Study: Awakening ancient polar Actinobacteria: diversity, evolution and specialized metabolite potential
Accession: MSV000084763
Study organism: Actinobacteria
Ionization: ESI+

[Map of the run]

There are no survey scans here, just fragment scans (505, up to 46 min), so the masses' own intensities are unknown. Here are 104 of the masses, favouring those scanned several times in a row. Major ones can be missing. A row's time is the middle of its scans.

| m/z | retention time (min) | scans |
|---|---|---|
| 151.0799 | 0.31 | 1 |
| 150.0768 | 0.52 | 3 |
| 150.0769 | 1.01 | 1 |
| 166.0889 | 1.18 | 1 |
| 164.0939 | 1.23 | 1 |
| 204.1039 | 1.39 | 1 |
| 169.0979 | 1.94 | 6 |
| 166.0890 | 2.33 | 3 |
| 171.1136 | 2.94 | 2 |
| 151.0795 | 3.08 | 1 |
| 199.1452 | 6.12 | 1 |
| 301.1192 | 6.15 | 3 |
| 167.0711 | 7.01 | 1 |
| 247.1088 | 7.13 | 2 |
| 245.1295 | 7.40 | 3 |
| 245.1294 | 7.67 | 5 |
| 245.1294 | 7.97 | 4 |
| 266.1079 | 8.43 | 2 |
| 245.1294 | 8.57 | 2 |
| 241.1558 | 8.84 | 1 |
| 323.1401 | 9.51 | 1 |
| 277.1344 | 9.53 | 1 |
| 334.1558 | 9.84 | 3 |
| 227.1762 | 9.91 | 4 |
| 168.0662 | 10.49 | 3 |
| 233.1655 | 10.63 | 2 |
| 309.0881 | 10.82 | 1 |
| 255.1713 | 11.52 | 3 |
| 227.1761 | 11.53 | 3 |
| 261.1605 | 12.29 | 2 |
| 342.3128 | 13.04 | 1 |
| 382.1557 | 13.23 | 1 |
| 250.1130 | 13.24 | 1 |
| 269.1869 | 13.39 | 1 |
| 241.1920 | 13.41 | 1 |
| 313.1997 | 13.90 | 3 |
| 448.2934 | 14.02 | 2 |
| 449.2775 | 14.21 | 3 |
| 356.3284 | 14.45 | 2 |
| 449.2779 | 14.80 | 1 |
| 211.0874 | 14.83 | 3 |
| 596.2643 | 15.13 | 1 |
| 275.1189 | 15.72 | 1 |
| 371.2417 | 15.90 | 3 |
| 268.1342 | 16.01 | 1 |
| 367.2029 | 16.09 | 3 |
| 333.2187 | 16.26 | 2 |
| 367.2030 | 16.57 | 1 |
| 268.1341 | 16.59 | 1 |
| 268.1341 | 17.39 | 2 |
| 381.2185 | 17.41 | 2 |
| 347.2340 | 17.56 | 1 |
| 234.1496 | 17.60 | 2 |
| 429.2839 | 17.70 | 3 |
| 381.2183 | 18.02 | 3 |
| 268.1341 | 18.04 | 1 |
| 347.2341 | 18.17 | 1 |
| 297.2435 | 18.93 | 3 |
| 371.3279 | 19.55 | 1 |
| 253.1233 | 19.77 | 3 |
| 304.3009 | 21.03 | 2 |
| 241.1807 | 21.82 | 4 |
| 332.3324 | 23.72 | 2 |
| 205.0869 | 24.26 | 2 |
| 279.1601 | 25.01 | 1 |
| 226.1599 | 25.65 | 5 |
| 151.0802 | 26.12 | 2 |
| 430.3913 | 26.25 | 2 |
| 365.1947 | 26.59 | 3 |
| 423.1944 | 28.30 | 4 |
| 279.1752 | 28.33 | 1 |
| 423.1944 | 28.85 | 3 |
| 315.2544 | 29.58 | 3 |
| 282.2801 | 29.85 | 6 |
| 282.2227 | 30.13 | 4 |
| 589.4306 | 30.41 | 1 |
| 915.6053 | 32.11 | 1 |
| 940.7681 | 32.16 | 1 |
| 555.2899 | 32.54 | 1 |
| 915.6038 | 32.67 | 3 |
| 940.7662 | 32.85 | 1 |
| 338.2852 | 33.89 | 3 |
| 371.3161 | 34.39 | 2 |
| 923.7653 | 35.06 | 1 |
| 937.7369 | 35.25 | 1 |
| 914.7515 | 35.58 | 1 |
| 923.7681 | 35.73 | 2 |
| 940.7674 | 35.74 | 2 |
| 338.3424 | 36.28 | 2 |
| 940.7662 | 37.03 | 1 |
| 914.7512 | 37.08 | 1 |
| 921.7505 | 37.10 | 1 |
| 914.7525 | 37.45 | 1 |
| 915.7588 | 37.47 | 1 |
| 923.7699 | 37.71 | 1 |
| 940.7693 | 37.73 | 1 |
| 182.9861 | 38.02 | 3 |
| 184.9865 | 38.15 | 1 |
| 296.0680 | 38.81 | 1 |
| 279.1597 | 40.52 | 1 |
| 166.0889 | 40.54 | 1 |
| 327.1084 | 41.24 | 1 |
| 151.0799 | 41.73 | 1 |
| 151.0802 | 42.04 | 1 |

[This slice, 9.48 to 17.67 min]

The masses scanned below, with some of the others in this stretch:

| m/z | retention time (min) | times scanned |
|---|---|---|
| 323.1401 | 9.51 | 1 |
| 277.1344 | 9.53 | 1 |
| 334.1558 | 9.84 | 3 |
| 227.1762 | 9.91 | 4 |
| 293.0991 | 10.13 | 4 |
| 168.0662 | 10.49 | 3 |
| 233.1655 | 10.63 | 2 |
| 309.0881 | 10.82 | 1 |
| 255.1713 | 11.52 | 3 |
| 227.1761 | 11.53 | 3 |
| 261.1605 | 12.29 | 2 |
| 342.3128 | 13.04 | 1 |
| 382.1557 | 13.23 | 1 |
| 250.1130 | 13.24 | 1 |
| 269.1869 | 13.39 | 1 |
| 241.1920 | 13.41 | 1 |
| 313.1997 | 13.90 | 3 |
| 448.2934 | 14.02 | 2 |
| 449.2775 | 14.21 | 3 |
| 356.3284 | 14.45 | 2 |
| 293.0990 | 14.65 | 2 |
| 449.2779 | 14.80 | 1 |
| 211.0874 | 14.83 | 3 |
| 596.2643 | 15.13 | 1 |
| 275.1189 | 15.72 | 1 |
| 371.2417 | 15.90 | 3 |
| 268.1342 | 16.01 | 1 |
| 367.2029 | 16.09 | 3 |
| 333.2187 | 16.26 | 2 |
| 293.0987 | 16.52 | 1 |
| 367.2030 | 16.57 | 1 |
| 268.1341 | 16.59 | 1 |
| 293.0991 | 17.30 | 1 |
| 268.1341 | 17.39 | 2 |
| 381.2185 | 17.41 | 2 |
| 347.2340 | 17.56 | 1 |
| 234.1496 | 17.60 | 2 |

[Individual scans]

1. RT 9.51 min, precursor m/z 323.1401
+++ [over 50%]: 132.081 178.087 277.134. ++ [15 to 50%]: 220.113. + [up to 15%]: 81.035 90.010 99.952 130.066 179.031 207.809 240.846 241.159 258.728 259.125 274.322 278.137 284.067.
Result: Ion C19H19N2O3+, likely [M+H]+ of C19H18N2O3; structure open. Estimated probability 0.98. Likely class: Carboxylic acids and derivatives.
Annotated peaks:
- 277.134: C18H17N2O+ (loss of CH2O2)
- 220.113: C16H14N+
- 178.087: C10H12NO2+
- 132.081: C9H10N+
- 130.066: C9H8N+

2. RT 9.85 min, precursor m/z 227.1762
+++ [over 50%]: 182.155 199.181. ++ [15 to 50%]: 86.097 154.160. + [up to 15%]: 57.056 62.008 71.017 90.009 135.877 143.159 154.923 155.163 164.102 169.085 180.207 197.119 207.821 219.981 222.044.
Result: Ion C12H23N2O2+, likely [M+H]+ of C12H22N2O2; structure open. Estimated probability 0.98. Likely class: Carboxylic acids and derivatives.
Structure candidates for C12H22N2O2 [M+H]+, most likely first:
- Cyclo(L-leucyl-leucyl), CC(C)CC1NC(=O)C(CC(C)C)NC1=O (28%)
- Cyclo-(Leu-Ile), CCC(C)C1N=C(O)C(CC(C)C)N=C1O (14%)
- cyclo(L-isoleucyl-isoleucyl), CCC(C)C1NC(=O)C(C(C)CC)NC1=O (7%)
- other (51%)
Annotated peaks:
- 199.181: C11H23N2O+ (loss of CO)
- 182.155: C11H20NO+ (loss of CH3NO)
- 154.160: C10H20N+ (loss of C2H3NO2)
- 86.097: C5H12N+

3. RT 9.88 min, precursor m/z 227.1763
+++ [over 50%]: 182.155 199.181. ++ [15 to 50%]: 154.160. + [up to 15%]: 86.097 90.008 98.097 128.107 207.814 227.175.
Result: Ion C12H23N2O2+, likely [M+H]+ of C12H22N2O2; structure open. Estimated probability 0.99. Likely class: Carboxylic acids and derivatives.
Structure candidates for C12H22N2O2 [M+H]+, most likely first:
- Cyclo(L-leucyl-leucyl), CC(C)CC1NC(=O)C(CC(C)C)NC1=O (28%)
- Cyclo-(Leu-Ile), CCC(C)C1N=C(O)C(CC(C)C)N=C1O (14%)
- cyclo(L-isoleucyl-isoleucyl), CCC(C)C1NC(=O)C(C(C)CC)NC1=O (7%)
- other (51%)
Annotated peaks:
- 227.175: precursor
- 199.181: C11H23N2O+ (loss of CO)
- 182.155: C11H20NO+ (loss of CH3NO)
- 154.160: C10H20N+ (loss of C2H3NO2)
- 86.097: C5H12N+

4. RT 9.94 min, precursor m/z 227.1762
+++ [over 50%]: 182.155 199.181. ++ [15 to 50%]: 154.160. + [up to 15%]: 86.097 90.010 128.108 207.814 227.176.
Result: Ion C12H23N2O2+, likely [M+H]+ of C12H22N2O2; structure open. Estimated probability 0.99. Likely class: Carboxylic acids and derivatives.
Structure candidates for C12H22N2O2 [M+H]+, most likely first:
- Cyclo(L-leucyl-leucyl), CC(C)CC1NC(=O)C(CC(C)C)NC1=O (28%)
- Cyclo-(Leu-Ile), CCC(C)C1N=C(O)C(CC(C)C)N=C1O (14%)
- cyclo(L-isoleucyl-isoleucyl), CCC(C)C1NC(=O)C(C(C)CC)NC1=O (7%)
- other (51%)
Annotated peaks:
- 227.176: precursor
- 199.181: C11H23N2O+ (loss of CO)
- 182.155: C11H20NO+ (loss of CH3NO)
- 154.160: C10H20N+ (loss of C2H3NO2)
- 128.108: C7H14NO+ (loss of C5H9NO)
- 86.097: C5H12N+

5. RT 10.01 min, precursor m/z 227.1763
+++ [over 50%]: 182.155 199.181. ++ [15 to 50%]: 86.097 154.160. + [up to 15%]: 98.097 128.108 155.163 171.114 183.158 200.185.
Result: Ion C12H23N2O2+, likely [M+H]+ of C12H22N2O2; structure open. Estimated probability 0.99. Likely class: Carboxylic acids and derivatives.
Structure candidates for C12H22N2O2 [M+H]+, most likely first:
- Cyclo(L-leucyl-leucyl), CC(C)CC1NC(=O)C(CC(C)C)NC1=O (28%)
- Cyclo-(Leu-Ile), CCC(C)C1N=C(O)C(CC(C)C)N=C1O (14%)
- cyclo(L-isoleucyl-isoleucyl), CCC(C)C1NC(=O)C(C(C)CC)NC1=O (7%)
- other (51%)
Annotated peaks:
- 199.181: C11H23N2O+ (loss of CO)
- 182.155: C11H20NO+ (loss of CH3NO)
- 154.160: C10H20N+ (loss of C2H3NO2)
- 128.108: C7H14NO+ (loss of C5H9NO)
- 86.097: C5H12N+

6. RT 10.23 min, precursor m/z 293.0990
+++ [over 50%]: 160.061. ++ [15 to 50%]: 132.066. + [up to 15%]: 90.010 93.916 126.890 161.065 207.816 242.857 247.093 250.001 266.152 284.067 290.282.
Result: Ion formula probably C10H17N2O8+. This spectrum alone may not be enough to confirm it. Estimated probability 0.67.
Structure candidates for C10H16N2O8 [M+H]+, most likely first:
- EDTA, O=C(O)CN(CCN(CC(=O)O)CC(=O)O)CC(=O)O (48%)
- other (52%)
Annotated peaks:
- 247.093: C9H15N2O6+ (loss of CH2O2)
- 160.061: C6H10NO4+
- 132.066: C5H10NO3+

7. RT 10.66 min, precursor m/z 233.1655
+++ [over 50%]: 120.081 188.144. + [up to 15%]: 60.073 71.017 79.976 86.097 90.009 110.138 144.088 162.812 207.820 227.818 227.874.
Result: Ion formula C14H21N2O+; adduct and structure open. Estimated probability 0.99. Likely class: Carboxylic acids and derivatives.
Annotated peaks:
- 188.144: C13H18N+ (loss of CH3NO)
- 120.081: C8H10N+
- 86.097: C5H12N+

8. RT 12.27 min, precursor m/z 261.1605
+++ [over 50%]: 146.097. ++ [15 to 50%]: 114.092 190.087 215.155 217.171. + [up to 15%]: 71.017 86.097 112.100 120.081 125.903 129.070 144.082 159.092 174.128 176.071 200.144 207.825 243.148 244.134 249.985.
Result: Ion C15H21N2O2+; neutral C15H20N2O2, RDBE 7; structure open.
Annotated peaks:
- 217.171: C14H21N2+ (loss of CO2)
- 215.155: C14H19N2+ (loss of CH2O2)
- 200.144: C14H18N+ (loss of CH3NO2)
- 190.087: C11H12NO2+ (loss of C4H9N)
- 176.071: C10H10NO2+ (loss of C5H11N)
- 146.097: C10H12N+
- 144.082: C10H10N+
- 129.070: C10H9+
- 120.081: C8H10N+
- 114.092: C6H12NO+
- 86.097: C5H12N+

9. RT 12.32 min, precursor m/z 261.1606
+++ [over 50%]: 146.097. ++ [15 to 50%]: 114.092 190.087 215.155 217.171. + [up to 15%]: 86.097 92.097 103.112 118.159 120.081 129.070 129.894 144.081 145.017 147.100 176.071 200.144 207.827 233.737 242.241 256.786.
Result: Formula only (level 4): ion C15H21N2O2+; adduct uncertain.
Annotated peaks:
- 217.171: C14H21N2+ (loss of CO2)
- 215.155: C14H19N2+ (loss of CH2O2)
- 200.144: C14H18N+ (loss of CH3NO2)
- 190.087: C11H12NO2+ (loss of C4H9N)
- 176.071: C10H10NO2+ (loss of C5H11N)
- 146.097: C10H12N+
- 144.081: C10H10N+
- 129.070: C10H9+
- 120.081: C8H10N+
- 114.092: C6H12NO+

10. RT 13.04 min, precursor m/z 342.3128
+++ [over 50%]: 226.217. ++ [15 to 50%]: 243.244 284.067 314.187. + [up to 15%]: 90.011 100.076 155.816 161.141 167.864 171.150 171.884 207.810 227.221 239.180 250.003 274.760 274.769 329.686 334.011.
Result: Ion C19H40N3O2+, likely [M+H]+ of C19H39N3O2; structure open. Estimated probability 0.75.
Structure candidates for C19H39N3O2 [M+H]+, most likely first:
- CCCCCCCCCC(=O)NCCCCNCCCNC(C)=O (in silico) (10%)
- other (90%)
Annotated peaks:
- 243.244: C14H31N2O+ (loss of C5H9NO)
- 226.217: C14H28NO+
- 171.150: C9H19N2O+
- 100.076: C5H10NO+

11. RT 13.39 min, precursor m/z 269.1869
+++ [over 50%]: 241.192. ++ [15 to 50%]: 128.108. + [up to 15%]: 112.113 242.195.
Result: Ion formula probably C14H25N2O3+. Estimated probability 0.68.
Annotated peaks:
- 241.192: C13H25N2O2+ (loss of CO)
- 128.108: C7H14NO+

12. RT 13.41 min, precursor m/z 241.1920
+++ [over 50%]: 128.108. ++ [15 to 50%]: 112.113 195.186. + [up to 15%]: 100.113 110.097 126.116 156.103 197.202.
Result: Level 4: C13H25N2O2+.
Annotated peaks:
- 197.202: C12H25N2+ (loss of CO2)
- 195.186: C12H23N2+ (loss of CH2O2)
- 156.103: C8H14NO2+ (loss of C5H11N)
- 128.108: C7H14NO+
- 112.113: C7H14N+
- 100.113: C6H14N+

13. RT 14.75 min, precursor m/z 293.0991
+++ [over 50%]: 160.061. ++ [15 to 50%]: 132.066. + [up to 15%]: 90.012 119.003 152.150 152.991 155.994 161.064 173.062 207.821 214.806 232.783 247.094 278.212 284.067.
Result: Ion formula probably C10H17N2O8+. This spectrum alone may not be enough to confirm it. Estimated probability 0.65.
Structure candidates for C10H16N2O8 [M+H]+, most likely first:
- EDTA, O=C(O)CN(CCN(CC(=O)O)CC(=O)O)CC(=O)O (42%)
- other (58%)
Annotated peaks:
- 247.094: C9H15N2O6+ (loss of CH2O2)
- 160.061: C6H10NO4+
- 132.066: C5H10NO3+

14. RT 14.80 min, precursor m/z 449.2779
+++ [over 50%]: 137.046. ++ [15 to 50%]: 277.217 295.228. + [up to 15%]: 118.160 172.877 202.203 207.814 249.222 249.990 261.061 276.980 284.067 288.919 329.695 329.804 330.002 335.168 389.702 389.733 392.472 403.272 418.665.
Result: Ranked ion formulas (unconfirmed): C23H37N4O5+, score 0.25.

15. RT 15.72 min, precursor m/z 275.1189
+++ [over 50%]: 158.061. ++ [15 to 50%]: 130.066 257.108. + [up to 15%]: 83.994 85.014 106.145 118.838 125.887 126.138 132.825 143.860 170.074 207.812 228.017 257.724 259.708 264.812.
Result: Ranked ion formulas (unconfirmed): C18H15N2O+, score 0.96. The first would be C18H14N2O as [M+H]+. Assuming C18H15N2O+: fragment formulas: 257.108 C18H13N2+, 158.061 C10H8NO+, 130.066 C9H8N+. Losses from the precursor: H2O to 257.108.

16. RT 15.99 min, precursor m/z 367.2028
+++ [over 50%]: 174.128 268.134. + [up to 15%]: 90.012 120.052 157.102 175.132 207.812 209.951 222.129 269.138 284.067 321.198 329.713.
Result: Ion C22H27N2O3+, likely [M+H]+ of C22H26N2O3; structure open. Estimated probability 0.97. Likely class: Carboxylic acids and derivatives.
Structure candidates for C22H26N2O3 [M+H]+, most likely first:
- O=C(O)C(Cc1ccccc1)NC(Cc1ccccc1)C(=O)N1CCCC1 (in silico) (11%)
- CC(C)C(N)C(=O)N1Cc2ccccc2CC1C(=O)OCc1ccccc1 (5%)
- other (84%)
Annotated peaks:
- 321.198: C21H25N2O+ (loss of CH2O2)
- 268.134: C17H18NO2+ (loss of C5H9NO)
- 174.128: C12H16N+
- 157.102: C12H13+

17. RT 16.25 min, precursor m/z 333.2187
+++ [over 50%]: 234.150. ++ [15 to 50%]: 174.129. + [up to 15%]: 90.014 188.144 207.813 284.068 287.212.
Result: Ion C19H29N2O3+, likely [M+H]+ of C19H28N2O3; structure open. Estimated probability 0.94.
Structure candidates for C19H28N2O3 [M+H]+, most likely first:
- CC(C)CC(NC(Cc1ccccc1)C(=O)N1CCCC1)C(=O)O (in silico) (13%)
- other (87%)
Annotated peaks:
- 234.150: C14H20NO2+ (loss of C5H9NO)
- 174.129: C12H16N+

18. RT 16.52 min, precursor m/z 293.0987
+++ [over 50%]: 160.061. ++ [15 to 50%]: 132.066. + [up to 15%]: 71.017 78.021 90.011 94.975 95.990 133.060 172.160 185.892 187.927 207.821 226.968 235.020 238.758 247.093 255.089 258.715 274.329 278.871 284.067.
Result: Ion formula probably C10H17N2O8+. This spectrum alone may not be enough to confirm it. Estimated probability 0.54.
Structure candidates for C10H16N2O8 [M+H]+, most likely first:
- EDTA, O=C(O)CN(CCN(CC(=O)O)CC(=O)O)CC(=O)O (35%)
- other (65%)
Annotated peaks:
- 247.093: C9H15N2O6+ (loss of CH2O2)
- 160.061: C6H10NO4+
- 132.066: C5H10NO3+

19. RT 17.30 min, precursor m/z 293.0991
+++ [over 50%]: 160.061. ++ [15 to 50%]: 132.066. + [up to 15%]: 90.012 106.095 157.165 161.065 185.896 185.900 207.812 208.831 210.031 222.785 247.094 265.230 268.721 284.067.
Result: Ion formula probably C10H17N2O8+. This spectrum alone may not be enough to confirm it. Estimated probability 0.69.
Structure candidates for C10H16N2O8 [M+H]+, most likely first:
- EDTA, O=C(O)CN(CCN(CC(=O)O)CC(=O)O)CC(=O)O (48%)
- other (52%)
Annotated peaks:
- 247.094: C9H15N2O6+ (loss of CH2O2)
- 160.061: C6H10NO4+
- 132.066: C5H10NO3+

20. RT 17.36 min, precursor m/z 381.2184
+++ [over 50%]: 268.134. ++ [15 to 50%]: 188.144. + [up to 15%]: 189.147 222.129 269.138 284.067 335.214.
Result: Ion C23H29N2O3+, likely [M+H]+ of C23H28N2O3; structure open. Estimated probability 0.92. Likely class: Carboxylic acids and derivatives.
Annotated peaks:
- 268.134: C17H18NO2+
- 188.144: C13H18N+

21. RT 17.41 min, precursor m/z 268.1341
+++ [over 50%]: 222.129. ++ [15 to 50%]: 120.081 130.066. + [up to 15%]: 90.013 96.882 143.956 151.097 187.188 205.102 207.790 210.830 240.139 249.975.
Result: Ion formula probably C17H18NO2+. Possibly formed in the source. Estimated probability 0.90.
Annotated peaks:
- 240.139: C16H18NO+ (loss of CO)
- 222.129: C16H16N+ (loss of CH2O2)
- 205.102: C16H13+ (loss of CH5NO2)
- 130.066: C9H8N+
- 120.081: C8H10N+

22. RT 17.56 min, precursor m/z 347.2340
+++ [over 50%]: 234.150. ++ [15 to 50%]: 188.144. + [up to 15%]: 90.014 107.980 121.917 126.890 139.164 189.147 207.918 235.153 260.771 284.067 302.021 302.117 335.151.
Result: Ranked ion formulas (unconfirmed): C20H31N2O3+, score 0.14.

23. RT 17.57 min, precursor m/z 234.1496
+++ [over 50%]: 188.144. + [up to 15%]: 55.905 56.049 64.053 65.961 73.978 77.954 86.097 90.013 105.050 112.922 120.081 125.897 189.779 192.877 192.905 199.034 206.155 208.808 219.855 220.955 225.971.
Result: Ion formula C14H20NO2+; adduct and structure open. Estimated probability 0.99.
Annotated peaks:
- 206.155: C13H20NO+ (loss of CO)
- 188.144: C13H18N+ (loss of CH2O2)
- 120.081: C8H10N+
- 86.097: C5H12N+
- 56.049: C3H6N+

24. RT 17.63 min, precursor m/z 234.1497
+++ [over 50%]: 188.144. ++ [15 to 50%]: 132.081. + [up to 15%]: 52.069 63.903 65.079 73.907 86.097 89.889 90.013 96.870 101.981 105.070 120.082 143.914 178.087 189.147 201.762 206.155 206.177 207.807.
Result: Ion formula C14H20NO2+; adduct and structure open. Estimated probability 0.99.
Annotated peaks:
- 206.155: C13H20NO+ (loss of CO)
- 188.144: C13H18N+ (loss of CH2O2)
- 178.087: C10H12NO2+ (loss of C4H8)
- 132.081: C9H10N+
- 120.082: C8H10N+
- 105.070: C8H9+
- 86.097: C5H12N+

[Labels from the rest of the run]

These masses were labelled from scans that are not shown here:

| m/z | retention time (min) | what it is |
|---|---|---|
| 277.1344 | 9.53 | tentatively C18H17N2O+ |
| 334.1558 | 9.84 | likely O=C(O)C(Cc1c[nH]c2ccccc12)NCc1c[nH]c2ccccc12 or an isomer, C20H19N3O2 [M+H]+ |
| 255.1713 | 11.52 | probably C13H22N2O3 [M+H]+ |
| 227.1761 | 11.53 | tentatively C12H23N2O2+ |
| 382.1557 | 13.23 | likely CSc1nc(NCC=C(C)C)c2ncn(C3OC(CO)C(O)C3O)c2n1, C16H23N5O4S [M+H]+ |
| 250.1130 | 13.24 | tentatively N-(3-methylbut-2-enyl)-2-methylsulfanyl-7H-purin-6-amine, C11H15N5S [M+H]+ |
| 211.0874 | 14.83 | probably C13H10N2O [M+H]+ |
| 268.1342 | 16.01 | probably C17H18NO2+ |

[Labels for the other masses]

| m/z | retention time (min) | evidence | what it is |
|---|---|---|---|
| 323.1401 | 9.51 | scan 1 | probably C19H18N2O3 [M+H]+ |
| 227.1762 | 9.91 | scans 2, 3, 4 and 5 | probably C12H22N2O2 [M+H]+ |
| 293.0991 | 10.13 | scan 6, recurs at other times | tentatively C10H17N2O8+ (perhaps background, or a peak's tail) |
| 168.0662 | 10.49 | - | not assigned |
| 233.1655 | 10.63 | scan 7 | C14H21N2O+ |
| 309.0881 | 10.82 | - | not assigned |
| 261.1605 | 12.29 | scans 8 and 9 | C15H21N2O2+ |
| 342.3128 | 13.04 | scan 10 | probably C19H39N3O2 [M+H]+ |
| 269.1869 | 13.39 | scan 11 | tentatively C14H25N2O3+ |
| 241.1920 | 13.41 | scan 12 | C13H25N2O2+ |
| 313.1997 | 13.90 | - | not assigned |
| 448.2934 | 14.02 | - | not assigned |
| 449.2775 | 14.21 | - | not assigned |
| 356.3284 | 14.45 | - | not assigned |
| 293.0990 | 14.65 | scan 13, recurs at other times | tentatively C10H17N2O8+ (perhaps background, or a peak's tail) |
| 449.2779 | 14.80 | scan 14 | not assigned |
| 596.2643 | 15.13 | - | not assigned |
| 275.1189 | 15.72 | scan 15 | not assigned |
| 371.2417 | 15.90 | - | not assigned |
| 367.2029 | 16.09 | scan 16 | probably C22H26N2O3 [M+H]+ |
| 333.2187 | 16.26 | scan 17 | probably C19H28N2O3 [M+H]+ |
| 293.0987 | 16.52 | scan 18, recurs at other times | tentatively C10H17N2O8+ (perhaps background, or a peak's tail) |
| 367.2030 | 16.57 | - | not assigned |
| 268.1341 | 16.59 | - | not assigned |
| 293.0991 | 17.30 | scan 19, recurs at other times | tentatively C10H17N2O8+ (perhaps background, or a peak's tail) |
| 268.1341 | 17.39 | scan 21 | tentatively C17H18NO2+ |
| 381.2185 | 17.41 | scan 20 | probably C23H28N2O3 [M+H]+ |
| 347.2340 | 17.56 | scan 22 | not assigned |
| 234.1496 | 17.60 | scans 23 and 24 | C14H20NO2+ |